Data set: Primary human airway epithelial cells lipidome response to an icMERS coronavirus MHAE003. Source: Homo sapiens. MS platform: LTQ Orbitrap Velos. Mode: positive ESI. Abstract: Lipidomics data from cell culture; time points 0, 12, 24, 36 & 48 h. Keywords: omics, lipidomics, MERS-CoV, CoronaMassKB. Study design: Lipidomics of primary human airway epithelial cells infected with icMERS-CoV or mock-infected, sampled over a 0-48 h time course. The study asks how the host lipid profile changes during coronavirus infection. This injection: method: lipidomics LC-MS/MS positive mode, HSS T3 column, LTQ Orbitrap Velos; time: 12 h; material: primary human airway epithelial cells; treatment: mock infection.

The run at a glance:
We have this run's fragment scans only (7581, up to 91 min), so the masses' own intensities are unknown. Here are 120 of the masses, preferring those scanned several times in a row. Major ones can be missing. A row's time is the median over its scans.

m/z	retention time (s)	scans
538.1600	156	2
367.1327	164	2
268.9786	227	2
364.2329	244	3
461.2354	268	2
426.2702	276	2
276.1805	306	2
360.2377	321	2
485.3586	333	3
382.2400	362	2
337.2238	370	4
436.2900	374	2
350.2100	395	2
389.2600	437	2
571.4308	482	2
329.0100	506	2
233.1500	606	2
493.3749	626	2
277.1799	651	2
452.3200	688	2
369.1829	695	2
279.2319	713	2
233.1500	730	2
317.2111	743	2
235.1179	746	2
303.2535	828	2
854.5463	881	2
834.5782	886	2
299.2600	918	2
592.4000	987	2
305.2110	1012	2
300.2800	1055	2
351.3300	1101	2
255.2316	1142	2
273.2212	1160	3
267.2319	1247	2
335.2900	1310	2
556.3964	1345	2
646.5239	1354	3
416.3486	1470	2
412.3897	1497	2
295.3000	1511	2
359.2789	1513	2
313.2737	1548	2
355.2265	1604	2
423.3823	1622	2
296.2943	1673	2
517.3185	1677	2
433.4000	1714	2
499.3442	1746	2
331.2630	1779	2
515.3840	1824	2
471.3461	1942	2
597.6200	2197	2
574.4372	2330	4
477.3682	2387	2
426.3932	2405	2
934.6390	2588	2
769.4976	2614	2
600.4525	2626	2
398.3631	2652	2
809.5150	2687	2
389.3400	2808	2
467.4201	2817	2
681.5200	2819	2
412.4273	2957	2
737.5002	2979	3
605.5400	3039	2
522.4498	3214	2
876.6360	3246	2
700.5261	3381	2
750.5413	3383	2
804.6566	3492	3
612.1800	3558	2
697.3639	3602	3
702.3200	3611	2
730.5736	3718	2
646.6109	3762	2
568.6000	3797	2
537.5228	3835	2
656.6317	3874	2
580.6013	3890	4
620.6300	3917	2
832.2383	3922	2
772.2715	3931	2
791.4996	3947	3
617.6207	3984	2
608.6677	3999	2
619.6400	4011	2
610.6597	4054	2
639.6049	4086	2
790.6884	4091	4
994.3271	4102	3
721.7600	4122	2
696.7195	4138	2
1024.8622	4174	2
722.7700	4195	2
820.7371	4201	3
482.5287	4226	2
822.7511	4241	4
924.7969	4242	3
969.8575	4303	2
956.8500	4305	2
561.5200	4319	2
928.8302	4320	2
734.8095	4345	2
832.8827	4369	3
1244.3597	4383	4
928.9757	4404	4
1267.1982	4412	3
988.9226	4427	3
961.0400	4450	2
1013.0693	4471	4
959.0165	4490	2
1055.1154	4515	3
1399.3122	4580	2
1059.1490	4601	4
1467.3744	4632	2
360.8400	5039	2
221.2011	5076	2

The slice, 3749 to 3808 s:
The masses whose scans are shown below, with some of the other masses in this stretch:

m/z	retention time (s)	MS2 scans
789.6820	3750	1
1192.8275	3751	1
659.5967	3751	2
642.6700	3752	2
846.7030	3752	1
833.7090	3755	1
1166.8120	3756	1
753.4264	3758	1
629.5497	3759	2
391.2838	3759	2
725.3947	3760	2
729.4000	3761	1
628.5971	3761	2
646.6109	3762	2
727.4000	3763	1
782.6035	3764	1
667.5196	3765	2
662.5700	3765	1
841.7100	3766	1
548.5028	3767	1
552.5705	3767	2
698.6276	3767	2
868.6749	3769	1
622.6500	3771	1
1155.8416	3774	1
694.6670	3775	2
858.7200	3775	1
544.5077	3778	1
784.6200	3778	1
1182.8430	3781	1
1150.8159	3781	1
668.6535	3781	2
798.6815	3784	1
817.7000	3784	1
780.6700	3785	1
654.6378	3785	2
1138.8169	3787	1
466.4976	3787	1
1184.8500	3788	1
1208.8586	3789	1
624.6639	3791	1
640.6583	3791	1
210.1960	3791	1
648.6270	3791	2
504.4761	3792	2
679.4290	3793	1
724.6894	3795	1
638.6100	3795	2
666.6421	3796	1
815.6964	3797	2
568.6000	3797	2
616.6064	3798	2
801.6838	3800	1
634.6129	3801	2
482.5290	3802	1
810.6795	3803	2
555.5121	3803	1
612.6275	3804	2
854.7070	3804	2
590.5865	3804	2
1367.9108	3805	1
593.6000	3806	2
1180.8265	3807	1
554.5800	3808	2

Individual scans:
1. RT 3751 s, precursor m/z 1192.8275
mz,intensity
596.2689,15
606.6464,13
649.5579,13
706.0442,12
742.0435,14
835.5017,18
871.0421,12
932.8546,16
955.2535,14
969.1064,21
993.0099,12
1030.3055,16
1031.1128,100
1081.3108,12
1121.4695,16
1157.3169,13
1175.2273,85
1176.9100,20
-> Best ion formula, uncertain: C60H110N11O13+.

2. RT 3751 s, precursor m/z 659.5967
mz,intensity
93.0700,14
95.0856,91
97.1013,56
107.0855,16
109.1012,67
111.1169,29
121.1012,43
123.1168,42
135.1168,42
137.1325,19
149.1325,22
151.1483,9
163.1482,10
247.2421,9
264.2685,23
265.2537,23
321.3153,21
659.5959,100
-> Assigned ions: 109.1012 C8H13+, 95.0856 C7H11+. Best ion formula, uncertain: C43H79O4+.

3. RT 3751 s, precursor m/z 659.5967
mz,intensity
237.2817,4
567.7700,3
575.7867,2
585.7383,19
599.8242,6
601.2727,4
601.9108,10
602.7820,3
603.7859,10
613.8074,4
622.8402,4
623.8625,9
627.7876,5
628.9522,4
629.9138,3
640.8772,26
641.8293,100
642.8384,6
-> Composition C43H79O4+; not identified further. This scan alone may not settle the call.

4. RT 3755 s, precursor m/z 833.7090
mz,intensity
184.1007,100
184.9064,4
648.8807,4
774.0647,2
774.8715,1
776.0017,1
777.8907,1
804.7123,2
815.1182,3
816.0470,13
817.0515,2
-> Composition C47H98N2O7P+; not identified further. This scan alone may not settle the call.

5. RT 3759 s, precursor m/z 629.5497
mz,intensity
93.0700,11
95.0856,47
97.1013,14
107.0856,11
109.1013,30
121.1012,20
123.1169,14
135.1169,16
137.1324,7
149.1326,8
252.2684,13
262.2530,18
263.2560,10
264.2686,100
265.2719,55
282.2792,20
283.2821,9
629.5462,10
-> Reads as inorganic or metal-containing ion. This scan alone may not settle the call.

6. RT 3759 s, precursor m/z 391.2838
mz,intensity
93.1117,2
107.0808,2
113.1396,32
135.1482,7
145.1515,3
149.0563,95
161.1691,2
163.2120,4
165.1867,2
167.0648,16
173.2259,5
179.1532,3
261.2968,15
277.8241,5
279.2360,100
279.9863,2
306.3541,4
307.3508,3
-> Composition C24H39O4+; not identified further. This scan alone may not settle the call. Some main peaks are unassigned, so the spectrum may be mixed.

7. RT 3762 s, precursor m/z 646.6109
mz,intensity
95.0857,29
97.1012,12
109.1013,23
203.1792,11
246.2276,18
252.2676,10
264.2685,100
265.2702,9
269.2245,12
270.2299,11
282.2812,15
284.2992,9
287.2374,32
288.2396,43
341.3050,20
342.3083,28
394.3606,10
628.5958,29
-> [M+H]+ of Cer 18:1;O2/24:2, C42H79NO3 (rule-based lipid annotation). Double-bond positions are not determined.

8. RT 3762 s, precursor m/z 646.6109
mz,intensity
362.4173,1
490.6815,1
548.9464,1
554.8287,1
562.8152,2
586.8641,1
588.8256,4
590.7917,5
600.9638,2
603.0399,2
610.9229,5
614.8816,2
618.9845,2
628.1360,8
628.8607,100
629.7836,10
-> Composition C42H80NO3+; not identified further. This scan alone may not settle the call.

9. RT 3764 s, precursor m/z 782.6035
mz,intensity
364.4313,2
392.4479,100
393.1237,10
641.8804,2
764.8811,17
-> Best ion formula, uncertain: C45H85NO7P+. Some main peaks are unassigned, so the spectrum may be mixed.

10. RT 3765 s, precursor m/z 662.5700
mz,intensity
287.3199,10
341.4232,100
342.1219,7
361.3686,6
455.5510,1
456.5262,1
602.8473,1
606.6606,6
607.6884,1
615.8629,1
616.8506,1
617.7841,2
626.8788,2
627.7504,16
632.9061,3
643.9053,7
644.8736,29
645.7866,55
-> Composition C41H76NO5+; not identified further. This scan alone may not settle the call. Some main peaks are unassigned, so the spectrum may be mixed.

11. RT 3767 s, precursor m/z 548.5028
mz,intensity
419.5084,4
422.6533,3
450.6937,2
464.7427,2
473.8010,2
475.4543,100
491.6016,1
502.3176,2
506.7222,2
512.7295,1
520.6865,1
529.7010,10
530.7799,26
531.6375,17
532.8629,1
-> Best ion formula, uncertain: C35H66NO3+. This scan alone may not settle the call.

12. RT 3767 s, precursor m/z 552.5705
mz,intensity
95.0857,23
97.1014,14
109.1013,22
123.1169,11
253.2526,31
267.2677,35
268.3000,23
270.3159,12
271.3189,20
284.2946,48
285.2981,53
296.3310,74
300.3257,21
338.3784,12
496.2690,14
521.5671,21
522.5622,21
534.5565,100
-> Losses from the precursor: CH2O to 522.5622. Fragments: 296.3310 C20H42N+, 284.2946 C18H38NO+, 268.3000 C18H38N+, 267.2677 C18H35O+, 253.2526 C17H33O+, 95.0857 C7H11+. C36H74NO2+; most likely C36H73NO2 as [M+H]+. No structure assigned.
Possible structures for C36H73NO2 [M+H]+ (probability): N-(1-hydroxyoctadecan-2-yl)octadecanamide, CCCCCCCCCCCCCCCCCC(=O)NC(CO)CCCCCCCCCCCCCCCC (8%); CCCCCCCCCCCCCCCCCCNC(CO)C(=O)CCCCCCCCCCCCCCC (in silico) (6%); other (86%)

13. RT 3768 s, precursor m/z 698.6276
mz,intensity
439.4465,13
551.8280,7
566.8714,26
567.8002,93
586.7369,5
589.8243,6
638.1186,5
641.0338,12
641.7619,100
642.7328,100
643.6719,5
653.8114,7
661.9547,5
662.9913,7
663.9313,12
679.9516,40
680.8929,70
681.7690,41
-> Best ion formula, uncertain: C42H84NO6+. Some main peaks are unassigned, so the spectrum may be mixed.

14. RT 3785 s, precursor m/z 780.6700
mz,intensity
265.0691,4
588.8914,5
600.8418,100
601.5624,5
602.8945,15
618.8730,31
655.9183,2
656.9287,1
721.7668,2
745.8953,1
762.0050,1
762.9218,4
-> Composition C47H90NO7+; not identified further. This scan alone may not settle the call. Some main peaks are unassigned, so the spectrum may be mixed.

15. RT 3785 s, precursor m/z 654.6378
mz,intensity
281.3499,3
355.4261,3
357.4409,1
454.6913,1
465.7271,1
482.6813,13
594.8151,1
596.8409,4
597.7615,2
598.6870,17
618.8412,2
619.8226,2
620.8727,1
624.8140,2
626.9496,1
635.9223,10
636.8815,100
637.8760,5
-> Best ion formula, uncertain: C41H84NO4+. This scan alone may not settle the call. Some main peaks are unassigned, so the spectrum may be mixed.

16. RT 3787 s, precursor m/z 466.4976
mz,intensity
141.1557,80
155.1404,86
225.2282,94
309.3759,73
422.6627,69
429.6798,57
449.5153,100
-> Composition C31H64NO+; not identified further. This scan alone may not settle the call.

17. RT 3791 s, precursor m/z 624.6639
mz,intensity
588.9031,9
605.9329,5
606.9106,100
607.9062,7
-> Reads as inorganic or metal-containing ion.

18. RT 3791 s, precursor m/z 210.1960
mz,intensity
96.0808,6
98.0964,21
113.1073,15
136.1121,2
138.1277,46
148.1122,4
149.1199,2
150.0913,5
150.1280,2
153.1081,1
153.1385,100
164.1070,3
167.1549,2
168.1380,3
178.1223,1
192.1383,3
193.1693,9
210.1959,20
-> C12H24N3+; most likely C12H23N3 as [M+H]+. No structure assigned.

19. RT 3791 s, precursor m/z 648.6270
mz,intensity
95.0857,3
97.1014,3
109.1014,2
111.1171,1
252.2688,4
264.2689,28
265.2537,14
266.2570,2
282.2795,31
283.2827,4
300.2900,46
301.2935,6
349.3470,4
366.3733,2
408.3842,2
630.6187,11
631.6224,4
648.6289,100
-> Fragments: 630.6187 C42H80NO2+, 349.3470 C24H45O+, 300.2900 C18H38NO2+, 282.2795 C18H36NO+, 265.2537 C18H33O+, 264.2689 C18H34N+. The fragments point to ceramide: Cer 18:1;O2/24:1, C42H81NO3, [M+H]+.

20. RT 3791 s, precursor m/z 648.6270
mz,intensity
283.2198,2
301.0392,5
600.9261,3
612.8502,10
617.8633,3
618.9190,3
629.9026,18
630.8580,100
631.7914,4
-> Composition C42H82NO3+; not identified further. This scan alone may not settle the call.

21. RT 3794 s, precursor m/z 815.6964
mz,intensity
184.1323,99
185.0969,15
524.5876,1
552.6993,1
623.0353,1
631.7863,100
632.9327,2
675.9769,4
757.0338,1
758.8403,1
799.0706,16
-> Best ion formula, uncertain: C47H96N2O6P+. This scan alone may not settle the call. Some main peaks are unassigned, so the spectrum may be mixed.

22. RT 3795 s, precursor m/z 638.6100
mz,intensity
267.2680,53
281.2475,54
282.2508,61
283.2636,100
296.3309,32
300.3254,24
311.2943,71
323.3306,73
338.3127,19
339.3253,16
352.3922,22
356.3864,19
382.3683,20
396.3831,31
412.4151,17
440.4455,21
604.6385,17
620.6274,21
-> Candidate ion formulas, none certain: C40H80NO4+, score 0.43. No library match.

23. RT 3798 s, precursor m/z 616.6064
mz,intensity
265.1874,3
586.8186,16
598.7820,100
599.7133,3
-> Composition C41H78NO2+; not identified further. This scan alone may not settle the call. Some main peaks are unassigned, so the spectrum may be mixed.

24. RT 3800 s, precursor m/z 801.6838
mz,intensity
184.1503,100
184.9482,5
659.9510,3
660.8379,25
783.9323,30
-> Best ion formula, uncertain: C46H94N2O6P+. This scan alone may not settle the call. Some main peaks are unassigned, so the spectrum may be mixed.

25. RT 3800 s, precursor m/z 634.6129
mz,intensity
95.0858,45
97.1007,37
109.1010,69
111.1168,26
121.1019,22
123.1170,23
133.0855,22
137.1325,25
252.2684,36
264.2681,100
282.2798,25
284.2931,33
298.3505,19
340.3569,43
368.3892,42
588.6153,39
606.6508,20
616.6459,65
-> Fragment formulas: 340.3569 C22H46NO+, 264.2681 C18H34N+, 109.1010 C8H13+, 95.0858 C7H11+. Lipid: Cer 18:1;O2/23:1 (C41H79NO3, [M+H]+).

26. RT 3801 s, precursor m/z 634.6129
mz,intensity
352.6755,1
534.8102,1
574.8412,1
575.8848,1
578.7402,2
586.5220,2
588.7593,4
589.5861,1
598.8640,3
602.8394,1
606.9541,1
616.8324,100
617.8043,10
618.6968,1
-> Composition C41H80NO3+; not identified further. This scan alone may not settle the call.

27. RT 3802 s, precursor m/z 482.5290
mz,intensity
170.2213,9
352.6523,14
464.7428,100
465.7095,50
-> Composition C32H68NO+; not identified further. This scan alone may not settle the call.

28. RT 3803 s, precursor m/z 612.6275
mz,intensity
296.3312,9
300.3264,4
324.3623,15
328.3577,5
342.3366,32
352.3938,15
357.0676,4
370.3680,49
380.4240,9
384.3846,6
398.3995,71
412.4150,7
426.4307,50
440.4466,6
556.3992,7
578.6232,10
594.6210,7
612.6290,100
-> Losses from the precursor: H2O to 594.6210. Best ion formula, uncertain: C39H82NO3+.

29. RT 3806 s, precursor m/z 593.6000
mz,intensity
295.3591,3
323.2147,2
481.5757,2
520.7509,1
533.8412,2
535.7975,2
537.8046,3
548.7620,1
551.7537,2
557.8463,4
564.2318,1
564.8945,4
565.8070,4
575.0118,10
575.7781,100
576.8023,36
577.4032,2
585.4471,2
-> Composition C38H77N2O2+; not identified further. This scan alone may not settle the call.

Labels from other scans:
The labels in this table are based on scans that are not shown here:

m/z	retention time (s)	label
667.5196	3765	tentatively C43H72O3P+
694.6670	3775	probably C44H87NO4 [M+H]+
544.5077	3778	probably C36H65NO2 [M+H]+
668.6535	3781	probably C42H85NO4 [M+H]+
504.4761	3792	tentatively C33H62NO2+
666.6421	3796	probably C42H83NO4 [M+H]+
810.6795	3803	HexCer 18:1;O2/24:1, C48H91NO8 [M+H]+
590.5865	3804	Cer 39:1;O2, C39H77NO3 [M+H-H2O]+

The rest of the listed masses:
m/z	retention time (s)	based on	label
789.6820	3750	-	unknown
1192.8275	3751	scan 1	tentatively C60H110N11O13+
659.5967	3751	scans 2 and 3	tentatively C43H79O4+
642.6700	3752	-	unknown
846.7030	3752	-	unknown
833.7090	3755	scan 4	probably C47H98N2O7P+
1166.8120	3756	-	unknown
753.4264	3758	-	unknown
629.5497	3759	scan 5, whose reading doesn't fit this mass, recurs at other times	unknown (perhaps background, or a peak's tail)
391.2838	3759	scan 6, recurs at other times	probably C24H39O4+ (the spectrum may be mixed) (perhaps background, or a peak's tail)
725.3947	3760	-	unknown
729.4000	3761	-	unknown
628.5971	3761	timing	probably [M+H-H2O]+ of the molecule that gives 646.6109 (Cer 18:1;O2/24:2)
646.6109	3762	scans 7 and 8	Cer 18:1;O2/24:2, C42H79NO3 [M+H]+
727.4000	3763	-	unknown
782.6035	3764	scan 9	tentatively C45H85NO7P+ (the spectrum may be mixed)
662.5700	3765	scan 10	probably C41H76NO5+ (the spectrum may be mixed)
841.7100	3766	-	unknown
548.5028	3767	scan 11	tentatively C35H66NO3+
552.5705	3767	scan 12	probably C36H73NO2 [M+H]+
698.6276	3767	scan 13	tentatively C42H84NO6+ (the spectrum may be mixed)
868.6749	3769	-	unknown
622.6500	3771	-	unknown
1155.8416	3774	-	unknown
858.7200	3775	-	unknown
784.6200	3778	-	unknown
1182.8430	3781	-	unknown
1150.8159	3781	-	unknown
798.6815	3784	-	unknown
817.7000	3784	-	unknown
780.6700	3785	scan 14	probably C47H90NO7+ (the spectrum may be mixed)
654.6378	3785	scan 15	tentatively C41H84NO4+ (the spectrum may be mixed)
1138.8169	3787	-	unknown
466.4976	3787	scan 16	probably C31H64NO+
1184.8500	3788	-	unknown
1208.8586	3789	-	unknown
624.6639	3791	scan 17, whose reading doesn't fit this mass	unknown
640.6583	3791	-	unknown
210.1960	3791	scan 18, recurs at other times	probably C12H23N3 [M+H]+ (perhaps background, or a peak's tail)
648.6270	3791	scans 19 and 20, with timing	Cer 18:1;O2/24:1, C42H81NO3 [M+H]+, though it may just be [M+H-H2O]+ of the molecule that gives 666.6421 (C42H83NO4)
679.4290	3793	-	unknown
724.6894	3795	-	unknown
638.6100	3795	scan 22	unknown
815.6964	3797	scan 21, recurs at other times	tentatively C47H96N2O6P+ (the spectrum may be mixed) (perhaps background, or a peak's tail)
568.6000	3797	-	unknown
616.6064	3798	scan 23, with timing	probably [M+H-H2O]+ of the molecule that gives 634.6129 (Cer 18:1;O2/23:1)
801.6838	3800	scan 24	tentatively C46H94N2O6P+ (the spectrum may be mixed)
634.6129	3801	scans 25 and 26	Cer 18:1;O2/23:1, C41H79NO3 [M+H]+
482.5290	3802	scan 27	probably C32H68NO+
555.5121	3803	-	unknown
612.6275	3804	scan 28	tentatively C39H82NO3+
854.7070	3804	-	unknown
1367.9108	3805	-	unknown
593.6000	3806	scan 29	probably C38H77N2O2+
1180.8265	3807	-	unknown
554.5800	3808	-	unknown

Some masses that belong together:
- At 3762 s, 2 masses probably come from one molecule, Cer 18:1;O2/24:2 (C42H79NO3): 646.6109 [M+H]+ and 628.5971 [M+H-H2O]+.
- At 3801 s, 2 masses probably come from one molecule, Cer 18:1;O2/23:1 (C41H79NO3): 634.6129 [M+H]+ and 616.6064 [M+H-H2O]+.